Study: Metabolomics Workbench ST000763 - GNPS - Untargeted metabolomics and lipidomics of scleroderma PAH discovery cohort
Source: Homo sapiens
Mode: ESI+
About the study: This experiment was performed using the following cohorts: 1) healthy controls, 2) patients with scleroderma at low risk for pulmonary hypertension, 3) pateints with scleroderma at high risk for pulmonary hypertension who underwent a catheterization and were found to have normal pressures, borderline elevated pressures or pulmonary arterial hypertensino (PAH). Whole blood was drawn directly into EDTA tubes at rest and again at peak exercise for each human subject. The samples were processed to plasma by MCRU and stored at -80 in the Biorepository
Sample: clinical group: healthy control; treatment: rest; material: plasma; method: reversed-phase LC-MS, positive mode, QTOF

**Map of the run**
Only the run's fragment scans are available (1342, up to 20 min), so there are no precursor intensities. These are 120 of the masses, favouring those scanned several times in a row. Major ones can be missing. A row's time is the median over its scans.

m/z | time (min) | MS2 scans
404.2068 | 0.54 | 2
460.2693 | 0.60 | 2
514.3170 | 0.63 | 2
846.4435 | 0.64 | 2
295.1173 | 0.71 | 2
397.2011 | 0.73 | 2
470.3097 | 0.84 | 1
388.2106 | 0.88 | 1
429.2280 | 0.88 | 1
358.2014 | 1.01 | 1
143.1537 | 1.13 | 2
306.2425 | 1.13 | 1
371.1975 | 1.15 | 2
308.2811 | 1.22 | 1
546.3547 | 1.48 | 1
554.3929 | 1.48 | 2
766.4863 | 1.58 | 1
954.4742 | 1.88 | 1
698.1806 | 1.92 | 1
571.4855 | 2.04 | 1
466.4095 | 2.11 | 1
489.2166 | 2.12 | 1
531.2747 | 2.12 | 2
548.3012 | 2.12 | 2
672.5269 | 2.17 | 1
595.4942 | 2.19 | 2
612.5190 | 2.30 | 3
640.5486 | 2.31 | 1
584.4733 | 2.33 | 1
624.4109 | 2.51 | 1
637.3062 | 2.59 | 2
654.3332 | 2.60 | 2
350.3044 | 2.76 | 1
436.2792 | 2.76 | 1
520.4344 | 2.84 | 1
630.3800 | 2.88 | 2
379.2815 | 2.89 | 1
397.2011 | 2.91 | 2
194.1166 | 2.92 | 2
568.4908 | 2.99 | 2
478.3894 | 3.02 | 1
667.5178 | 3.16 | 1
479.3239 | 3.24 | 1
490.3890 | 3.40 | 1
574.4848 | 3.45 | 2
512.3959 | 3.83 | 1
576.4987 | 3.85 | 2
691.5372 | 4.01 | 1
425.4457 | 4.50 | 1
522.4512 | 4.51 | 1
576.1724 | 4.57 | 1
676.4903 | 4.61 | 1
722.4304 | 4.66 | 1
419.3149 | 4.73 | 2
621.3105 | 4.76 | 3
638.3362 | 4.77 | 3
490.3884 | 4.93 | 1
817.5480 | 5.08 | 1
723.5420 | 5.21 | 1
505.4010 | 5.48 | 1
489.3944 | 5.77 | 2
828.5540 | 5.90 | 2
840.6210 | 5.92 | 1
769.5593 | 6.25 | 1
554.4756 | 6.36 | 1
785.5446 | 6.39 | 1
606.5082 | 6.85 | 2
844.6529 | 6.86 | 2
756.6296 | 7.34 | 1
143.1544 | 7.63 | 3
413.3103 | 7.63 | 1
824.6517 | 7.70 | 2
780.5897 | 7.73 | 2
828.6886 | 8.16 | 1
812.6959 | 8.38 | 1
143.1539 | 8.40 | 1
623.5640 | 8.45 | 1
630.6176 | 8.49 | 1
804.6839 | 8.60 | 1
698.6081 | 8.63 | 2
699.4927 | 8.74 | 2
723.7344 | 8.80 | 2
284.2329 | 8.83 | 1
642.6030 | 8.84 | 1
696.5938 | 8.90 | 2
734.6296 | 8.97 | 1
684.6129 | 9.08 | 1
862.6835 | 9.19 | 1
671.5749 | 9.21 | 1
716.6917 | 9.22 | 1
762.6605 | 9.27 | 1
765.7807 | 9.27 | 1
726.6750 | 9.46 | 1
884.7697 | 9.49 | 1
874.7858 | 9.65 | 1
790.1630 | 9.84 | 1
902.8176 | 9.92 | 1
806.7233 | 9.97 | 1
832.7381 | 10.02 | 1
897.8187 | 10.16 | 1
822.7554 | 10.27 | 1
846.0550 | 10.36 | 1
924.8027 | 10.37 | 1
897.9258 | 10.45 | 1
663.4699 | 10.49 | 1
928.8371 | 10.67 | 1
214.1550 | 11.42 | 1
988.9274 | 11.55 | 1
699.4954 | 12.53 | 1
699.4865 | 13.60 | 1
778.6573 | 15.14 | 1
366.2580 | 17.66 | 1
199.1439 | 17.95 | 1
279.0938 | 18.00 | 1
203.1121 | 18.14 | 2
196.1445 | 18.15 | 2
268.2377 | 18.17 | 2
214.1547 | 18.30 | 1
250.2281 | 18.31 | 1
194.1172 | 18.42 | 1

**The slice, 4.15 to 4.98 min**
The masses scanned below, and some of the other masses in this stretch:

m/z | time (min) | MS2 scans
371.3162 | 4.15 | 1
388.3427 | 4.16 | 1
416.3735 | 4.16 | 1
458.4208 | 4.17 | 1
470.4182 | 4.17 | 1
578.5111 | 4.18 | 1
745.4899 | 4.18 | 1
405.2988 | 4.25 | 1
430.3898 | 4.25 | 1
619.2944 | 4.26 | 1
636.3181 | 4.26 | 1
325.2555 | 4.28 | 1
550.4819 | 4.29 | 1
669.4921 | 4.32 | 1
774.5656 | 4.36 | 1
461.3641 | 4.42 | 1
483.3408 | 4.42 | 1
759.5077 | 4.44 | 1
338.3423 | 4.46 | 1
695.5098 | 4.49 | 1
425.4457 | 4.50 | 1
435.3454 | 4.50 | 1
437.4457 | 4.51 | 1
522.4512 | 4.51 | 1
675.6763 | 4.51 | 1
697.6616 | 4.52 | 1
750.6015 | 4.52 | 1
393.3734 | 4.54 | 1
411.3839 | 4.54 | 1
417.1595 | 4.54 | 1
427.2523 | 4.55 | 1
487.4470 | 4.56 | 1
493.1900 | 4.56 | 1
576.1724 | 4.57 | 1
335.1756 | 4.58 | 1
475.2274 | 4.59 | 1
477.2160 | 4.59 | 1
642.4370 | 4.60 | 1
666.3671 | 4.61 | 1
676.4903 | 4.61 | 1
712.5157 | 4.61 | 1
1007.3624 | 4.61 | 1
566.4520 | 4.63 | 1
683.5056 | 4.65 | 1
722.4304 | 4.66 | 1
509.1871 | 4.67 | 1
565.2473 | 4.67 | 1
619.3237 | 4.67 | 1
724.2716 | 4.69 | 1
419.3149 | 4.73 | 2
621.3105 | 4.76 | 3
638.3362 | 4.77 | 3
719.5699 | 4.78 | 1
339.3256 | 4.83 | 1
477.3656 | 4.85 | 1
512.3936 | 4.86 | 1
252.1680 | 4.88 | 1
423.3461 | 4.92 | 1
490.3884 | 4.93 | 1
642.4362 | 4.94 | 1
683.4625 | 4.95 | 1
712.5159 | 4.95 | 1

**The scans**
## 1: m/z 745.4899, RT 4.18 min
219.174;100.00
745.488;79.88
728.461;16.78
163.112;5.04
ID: Tentatively CC(C)(C)c1cc(Cn2c(=O)n(Cc3cc(C(C)(C)C)c(O)c(C(C)(C)C)c3)c(=O)n(Cc3cc(C(C)(C)C)c(O)c(C(C)(C)C)c3)c2=O)ccc1O (C44H61N3O6, [M+NH4]+). Estimated probability 0.67. Likely class: Benzene and substituted derivatives.
Chance of each structure for C44H61N3O6 [M+NH4]+: 67% CC(C)(C)c1cc(Cn2c(=O)n(Cc3cc(C(C)(C)C)c(O)c(C(C)(C)C)c3)c(=O)n(Cc3cc(C(C)(C)C)c(O)c(C(C)(C)C)c3)c2=O)ccc1O; 33% not listed
Annotated peaks: m/z 163.112 C11H15O+; m/z 219.174 C15H23O+; m/z 728.461 C44H62N3O6+ (loss of NH3); m/z 745.488 precursor

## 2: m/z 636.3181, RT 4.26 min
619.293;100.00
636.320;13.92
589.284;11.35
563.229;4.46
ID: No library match. No confident formula. Mass differences fit NH3 to 619.293.

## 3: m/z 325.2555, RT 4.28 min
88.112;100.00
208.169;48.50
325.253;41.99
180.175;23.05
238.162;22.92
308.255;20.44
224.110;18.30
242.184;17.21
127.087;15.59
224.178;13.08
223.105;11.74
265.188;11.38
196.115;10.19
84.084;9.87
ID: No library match. No confident formula. Small ions: 88.112 C5H14N+.

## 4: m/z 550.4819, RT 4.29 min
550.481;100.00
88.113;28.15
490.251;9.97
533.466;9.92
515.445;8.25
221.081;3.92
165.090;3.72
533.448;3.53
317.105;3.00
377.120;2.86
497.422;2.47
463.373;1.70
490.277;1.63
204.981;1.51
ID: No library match. No confident formula. Mass differences fit H2O + NH3 to 515.445. Small ions: 88.113 C5H14N+.

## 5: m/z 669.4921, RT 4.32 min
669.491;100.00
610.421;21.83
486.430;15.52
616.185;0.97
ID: A weak lead: SM 30:1;O2, C35H71N2O6P, [M+Na]+. Estimated probability 0.53.
Annotated peaks: m/z 610.421 C32H62NNaO6P+ (loss of C3H9N); m/z 669.491 precursor

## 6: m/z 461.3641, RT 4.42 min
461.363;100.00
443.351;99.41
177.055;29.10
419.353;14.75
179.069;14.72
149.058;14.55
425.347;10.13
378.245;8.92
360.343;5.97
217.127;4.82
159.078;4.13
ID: Ion C29H49O4+, likely [M+H]+ of C29H48O4; structure open. A better scan would help confirm this. Estimated probability 0.72.
Annotated peaks: m/z 177.055 C10H9O3+; m/z 419.353 C27H47O3+ (loss of C2H2O); m/z 443.351 C29H47O3+ (loss of H2O); m/z 461.363 precursor

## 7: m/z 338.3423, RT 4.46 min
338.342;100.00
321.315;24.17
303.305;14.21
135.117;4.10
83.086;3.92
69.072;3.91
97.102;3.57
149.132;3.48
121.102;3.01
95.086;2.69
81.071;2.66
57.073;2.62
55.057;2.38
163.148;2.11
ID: FA 22:1 amide, C22H43NO, [M+H]+ (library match). Class: fatty acid amide.
Annotated peaks: m/z 81.071 C6H9+; m/z 83.086 C6H11+; m/z 95.086 C7H11+; m/z 97.102 C7H13+; m/z 121.102 C9H13+; m/z 135.117 C10H15+; m/z 149.132 C11H17+; m/z 163.148 C12H19+; m/z 303.305 C22H39+ (loss of H2O + NH3); m/z 321.315 C22H41O+ (loss of NH3); m/z 338.342 precursor

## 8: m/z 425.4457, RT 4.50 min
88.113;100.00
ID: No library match. Ranked ion formulas (unconfirmed): C27H57N2O+, score 0.27. Small ions: 88.113 C5H14N+.

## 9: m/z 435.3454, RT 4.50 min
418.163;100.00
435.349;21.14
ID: Ion formula probably C27H47O4+. A better scan would help confirm this. Much of the strong signal is not assigned to this ion.

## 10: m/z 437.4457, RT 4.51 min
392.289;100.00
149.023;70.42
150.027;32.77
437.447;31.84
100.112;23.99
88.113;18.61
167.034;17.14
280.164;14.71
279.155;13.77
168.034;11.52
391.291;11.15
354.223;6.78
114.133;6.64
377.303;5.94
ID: Ion formula probably C28H57N2O+. A better scan would help confirm this.

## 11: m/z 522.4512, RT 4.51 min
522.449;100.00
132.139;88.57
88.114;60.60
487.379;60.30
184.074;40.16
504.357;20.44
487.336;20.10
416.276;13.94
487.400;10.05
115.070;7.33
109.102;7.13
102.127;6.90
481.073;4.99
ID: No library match. No confident formula. Small ions: 132.139 C7H18NO+, 102.127 C6H16N+.

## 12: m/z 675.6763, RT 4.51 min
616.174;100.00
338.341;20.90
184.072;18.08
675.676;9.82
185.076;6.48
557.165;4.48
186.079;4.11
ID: Appears at about the same time as scan 7, and the two masses fit one molecule, C22H43NO, as [M+H]+ there and [2M+H]+ here. That would make the ion C44H87N2O2+.

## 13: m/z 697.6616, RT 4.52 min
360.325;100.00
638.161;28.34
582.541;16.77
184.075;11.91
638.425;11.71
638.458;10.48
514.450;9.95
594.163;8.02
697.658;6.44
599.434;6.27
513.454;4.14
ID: Elutes with scan 7, and together they fit one molecule, C22H43NO, as [M+H]+ there and [2M+Na]+ here. Likely the lipid FA 22:1 amide (C22H43NO, [2M+Na]+). Another ion of the same compound would help confirm this. Estimated probability 0.78.

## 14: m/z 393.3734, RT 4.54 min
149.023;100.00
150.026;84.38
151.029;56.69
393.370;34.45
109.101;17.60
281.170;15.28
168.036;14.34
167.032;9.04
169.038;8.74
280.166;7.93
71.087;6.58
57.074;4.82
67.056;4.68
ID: Ion formula probably C26H49O2+. Another ion of the same compound would help confirm this. Much of the strong signal is not assigned to this ion.

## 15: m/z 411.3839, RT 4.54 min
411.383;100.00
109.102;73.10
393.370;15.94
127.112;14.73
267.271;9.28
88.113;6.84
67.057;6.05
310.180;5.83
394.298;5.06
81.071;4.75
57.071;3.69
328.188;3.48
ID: Ion formula probably C26H51O3+. A better scan would help confirm this. Estimated probability 0.73.
Annotated peaks: m/z 81.071 C6H9+; m/z 109.102 C8H13+; m/z 127.112 C8H15O+; m/z 411.383 precursor

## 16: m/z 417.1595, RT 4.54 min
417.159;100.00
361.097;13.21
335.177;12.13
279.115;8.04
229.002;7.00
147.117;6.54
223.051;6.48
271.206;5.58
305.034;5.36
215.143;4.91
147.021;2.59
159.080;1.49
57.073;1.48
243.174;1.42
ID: Tentatively CC(C)(C)c1ccc(OP2OCC3(COP(O)OC3)CO2)c(C(C)(C)C)c1 (C19H30O6P2, [M+H]+). Estimated probability 0.66. Likely class: Benzene and substituted derivatives.
Chance of each structure for C19H30O6P2 [M+H]+: 66% CC(C)(C)c1ccc(OP2OCC3(COP(O)OC3)CO2)c(C(C)(C)C)c1; 34% not listed
Annotated peaks: m/z 147.021 C5H8O3P+; m/z 147.117 C11H15+; m/z 215.143 C15H19O+; m/z 223.051 C11H12O3P+ (loss of C8H19O3P); m/z 229.002 C5H11O6P2+ (loss of C14H20); m/z 243.174 C17H23O+ (loss of C2H8O5P2); m/z 279.115 C15H20O3P+ (loss of C4H11O3P); m/z 305.034 C11H15O6P2+ (loss of C8H16); m/z 335.177 C19H28O3P+ (loss of H3O3P); m/z 361.097 C15H23O6P2+ (loss of C4H8); m/z 417.159 precursor

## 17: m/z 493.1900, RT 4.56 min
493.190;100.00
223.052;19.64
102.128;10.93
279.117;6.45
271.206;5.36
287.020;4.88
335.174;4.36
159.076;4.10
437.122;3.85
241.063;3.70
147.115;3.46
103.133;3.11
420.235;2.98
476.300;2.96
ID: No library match. No confident formula. Small ions: 159.076 C6H11N2O3+, 102.128 C6H16N+.

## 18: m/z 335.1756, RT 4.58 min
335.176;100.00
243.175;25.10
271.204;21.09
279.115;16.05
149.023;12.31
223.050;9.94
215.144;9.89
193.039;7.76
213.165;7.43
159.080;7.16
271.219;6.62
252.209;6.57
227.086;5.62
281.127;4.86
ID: Ion formula probably C19H28O3P+. May be an in-source fragment.

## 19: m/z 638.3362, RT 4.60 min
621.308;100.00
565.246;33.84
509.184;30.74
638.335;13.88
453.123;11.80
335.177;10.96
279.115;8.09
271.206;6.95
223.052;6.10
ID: Ion formula probably C33H54NO7P2+.

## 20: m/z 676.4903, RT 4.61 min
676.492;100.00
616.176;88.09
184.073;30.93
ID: Ion formula C36H71NO8P+; adduct and structure open.

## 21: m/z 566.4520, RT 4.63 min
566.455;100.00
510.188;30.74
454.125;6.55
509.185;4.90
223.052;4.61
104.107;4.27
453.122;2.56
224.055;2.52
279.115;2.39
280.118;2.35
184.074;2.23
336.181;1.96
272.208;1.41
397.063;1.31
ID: Ion formula probably C30H65NO6P+.

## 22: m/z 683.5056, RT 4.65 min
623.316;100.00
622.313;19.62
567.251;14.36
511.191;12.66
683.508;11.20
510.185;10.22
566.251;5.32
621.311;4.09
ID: Ion formula probably C36H73N2NaO6P+. Much of the strong signal is not assigned to this ion.

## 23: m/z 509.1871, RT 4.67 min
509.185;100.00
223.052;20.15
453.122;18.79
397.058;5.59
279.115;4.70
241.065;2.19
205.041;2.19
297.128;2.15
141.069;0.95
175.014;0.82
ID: Reads as metal adduct ion. Estimated probability 0.66.

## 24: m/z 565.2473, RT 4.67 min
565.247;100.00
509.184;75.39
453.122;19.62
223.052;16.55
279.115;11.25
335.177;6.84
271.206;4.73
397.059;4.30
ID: Ion formula probably C29H43O7P2+. Estimated probability 0.58.
Annotated peaks: m/z 223.052 C11H12O3P+; m/z 271.206 C19H27O+; m/z 279.115 C15H20O3P+; m/z 397.059 C17H19O7P2+ (loss of C12H24); m/z 453.122 C21H27O7P2+ (loss of C8H16); m/z 509.184 C25H35O7P2+ (loss of C4H8); m/z 565.247 precursor

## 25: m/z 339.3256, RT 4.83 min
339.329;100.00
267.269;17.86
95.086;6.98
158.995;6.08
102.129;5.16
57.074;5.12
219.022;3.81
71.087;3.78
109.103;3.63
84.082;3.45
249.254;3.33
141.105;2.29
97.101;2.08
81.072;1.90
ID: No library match. No confident formula. Small ions: 97.101 C7H13+, 95.086 C7H11+.

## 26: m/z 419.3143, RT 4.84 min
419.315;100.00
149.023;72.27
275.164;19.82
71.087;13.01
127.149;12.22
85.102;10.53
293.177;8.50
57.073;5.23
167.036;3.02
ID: [M+H]+ of C26H42O4; probably Diisononyl phthalate, CC(C)CCCCCCOC(=O)c1ccccc1C(=O)OCCCCCCC(C)C or a near isomer. Estimated probability 0.76. Likely class: Benzene and substituted derivatives.
Annotated peaks: m/z 127.149 C9H19+; m/z 149.023 C8H5O3+; m/z 275.164 C17H23O3+ (loss of C9H20O); m/z 419.315 precursor

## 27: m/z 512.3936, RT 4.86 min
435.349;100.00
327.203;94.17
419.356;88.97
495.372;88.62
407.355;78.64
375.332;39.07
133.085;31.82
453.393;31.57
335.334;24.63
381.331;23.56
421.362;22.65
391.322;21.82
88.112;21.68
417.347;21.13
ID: Ion formula C29H54NO6+; adduct and structure open. A better scan would help confirm this. Estimated probability 0.92.
Annotated peaks: m/z 327.203 C17H29NO5+•; m/z 391.322 C25H43O3+ (loss of C4H11NO3); m/z 407.355 C26H47O3+ (loss of C3H7NO3); m/z 435.349 C27H47O4+ (loss of C2H7NO2); m/z 453.393 C28H53O4+ (loss of CHNO2)

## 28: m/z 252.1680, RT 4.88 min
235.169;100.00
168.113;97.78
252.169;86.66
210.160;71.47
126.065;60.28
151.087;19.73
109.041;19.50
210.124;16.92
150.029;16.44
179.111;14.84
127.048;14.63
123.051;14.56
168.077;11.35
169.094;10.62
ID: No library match. No confident formula.

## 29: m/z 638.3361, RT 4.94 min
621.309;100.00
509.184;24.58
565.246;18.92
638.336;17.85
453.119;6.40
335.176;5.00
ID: Ion formula probably C33H54NO7P2+. Estimated probability 0.59.
Chance of each structure for C33H50O7P2 [M+NH4]+: 39% CC(C)(C)c1ccc(OP2OCC3(CO2)COP(=O)(Oc2ccc(C(C)(C)C)cc2C(C)(C)C)OC3)c(C(C)(C)C)c1; 61% not listed
Annotated peaks: m/z 509.184 C25H35O7P2+ (loss of C8H19N); m/z 565.246 C29H43O7P2+ (loss of C4H11N); m/z 621.309 C33H51O7P2+ (loss of NH3); m/z 638.336 precursor

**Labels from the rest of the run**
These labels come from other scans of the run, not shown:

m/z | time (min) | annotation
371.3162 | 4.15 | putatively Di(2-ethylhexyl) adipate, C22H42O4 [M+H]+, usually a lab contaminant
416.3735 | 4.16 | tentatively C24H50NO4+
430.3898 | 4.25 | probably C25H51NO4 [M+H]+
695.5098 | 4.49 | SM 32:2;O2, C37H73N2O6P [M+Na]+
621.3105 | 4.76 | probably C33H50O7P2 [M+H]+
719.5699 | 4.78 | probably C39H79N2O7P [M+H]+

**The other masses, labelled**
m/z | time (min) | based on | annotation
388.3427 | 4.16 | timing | probably [M+NH4]+ of the molecule that gives 371.3162 (putatively Di(2-ethylhexyl) adipate), usually a lab contaminant
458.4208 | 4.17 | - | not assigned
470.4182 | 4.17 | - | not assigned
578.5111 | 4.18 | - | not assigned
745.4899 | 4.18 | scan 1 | tentatively CC(C)(C)c1cc(Cn2c(=O)n(Cc3cc(C(C)(C)C)c(O)c(C(C)(C)C)c3)c(=O)n(Cc3cc(C(C)(C)C)c(O)c(C(C)(C)C)c3)c2=O)ccc1O, C44H61N3O6 [M+NH4]+, usually a lab contaminant
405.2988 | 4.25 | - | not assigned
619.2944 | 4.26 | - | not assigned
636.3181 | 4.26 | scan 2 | not assigned
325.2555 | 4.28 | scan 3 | not assigned
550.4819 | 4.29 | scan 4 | not assigned
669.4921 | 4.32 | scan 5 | tentatively SM 30:1;O2, C35H71N2O6P [M+Na]+
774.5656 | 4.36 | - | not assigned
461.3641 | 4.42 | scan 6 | probably C29H48O4 [M+H]+
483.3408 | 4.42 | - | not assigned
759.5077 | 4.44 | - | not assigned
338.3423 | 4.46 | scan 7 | putatively FA 22:1 amide, C22H43NO [M+H]+, usually a lab contaminant
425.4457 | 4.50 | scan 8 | not assigned
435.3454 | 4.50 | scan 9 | tentatively C27H47O4+ (the spectrum may be mixed)
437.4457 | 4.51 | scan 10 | tentatively C28H57N2O+
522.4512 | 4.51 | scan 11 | not assigned
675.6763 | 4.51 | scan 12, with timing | probably [2M+H]+ of the molecule that gives 338.3423 (putatively FA 22:1 amide), usually a lab contaminant
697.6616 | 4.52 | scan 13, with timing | probably [2M+Na]+ of the molecule that gives 338.3423 (putatively FA 22:1 amide), usually a lab contaminant
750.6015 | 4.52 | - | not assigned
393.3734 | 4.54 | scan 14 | tentatively C26H49O2+ (the spectrum may be mixed)
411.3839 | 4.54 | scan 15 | tentatively C26H51O3+
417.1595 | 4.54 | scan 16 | tentatively CC(C)(C)c1ccc(OP2OCC3(COP(O)OC3)CO2)c(C(C)(C)C)c1, C19H30O6P2 [M+H]+, usually a lab contaminant
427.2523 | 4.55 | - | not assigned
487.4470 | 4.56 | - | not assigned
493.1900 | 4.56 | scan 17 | not assigned
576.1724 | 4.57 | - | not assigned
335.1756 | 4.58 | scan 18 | tentatively C19H28O3P+
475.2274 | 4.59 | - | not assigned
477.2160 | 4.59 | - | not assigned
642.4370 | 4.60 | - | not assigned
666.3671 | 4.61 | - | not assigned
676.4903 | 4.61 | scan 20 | probably C36H71NO8P+
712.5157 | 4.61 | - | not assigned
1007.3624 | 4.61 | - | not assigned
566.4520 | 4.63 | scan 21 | tentatively C30H65NO6P+
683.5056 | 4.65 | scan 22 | tentatively C36H73N2NaO6P+ (the spectrum may be mixed)
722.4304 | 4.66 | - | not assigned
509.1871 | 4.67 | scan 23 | probably a metal adduct ion
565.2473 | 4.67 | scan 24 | tentatively C29H43O7P2+
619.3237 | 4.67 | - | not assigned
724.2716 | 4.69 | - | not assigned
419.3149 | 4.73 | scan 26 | likely Diisononyl phthalate or an isomer, C26H42O4 [M+H]+, usually a lab contaminant
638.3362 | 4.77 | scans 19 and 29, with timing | probably [M+NH4]+ of the molecule that gives 621.3105 (C33H50O7P2)
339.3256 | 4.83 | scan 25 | not assigned
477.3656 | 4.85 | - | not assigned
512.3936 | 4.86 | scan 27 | probably C29H54NO6+
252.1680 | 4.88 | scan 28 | not assigned
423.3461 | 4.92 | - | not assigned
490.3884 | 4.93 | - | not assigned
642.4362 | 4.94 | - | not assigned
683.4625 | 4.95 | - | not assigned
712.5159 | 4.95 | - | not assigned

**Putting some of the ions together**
- At 4.15 min, 2 masses probably come from one molecule, putatively Di(2-ethylhexyl) adipate (C22H42O4), usually a lab contaminant: 371.3162 [M+H]+ and 388.3427 [M+NH4]+.
- At 4.46 min, 3 masses probably come from one molecule, putatively FA 22:1 amide (C22H43NO), usually a lab contaminant: 338.3423 [M+H]+, 675.6763 [2M+H]+ and 697.6616 [2M+Na]+.
- At 4.76 min, 2 masses probably come from one molecule, C33H50O7P2: 621.3105 [M+H]+ and 638.3362 [M+NH4]+.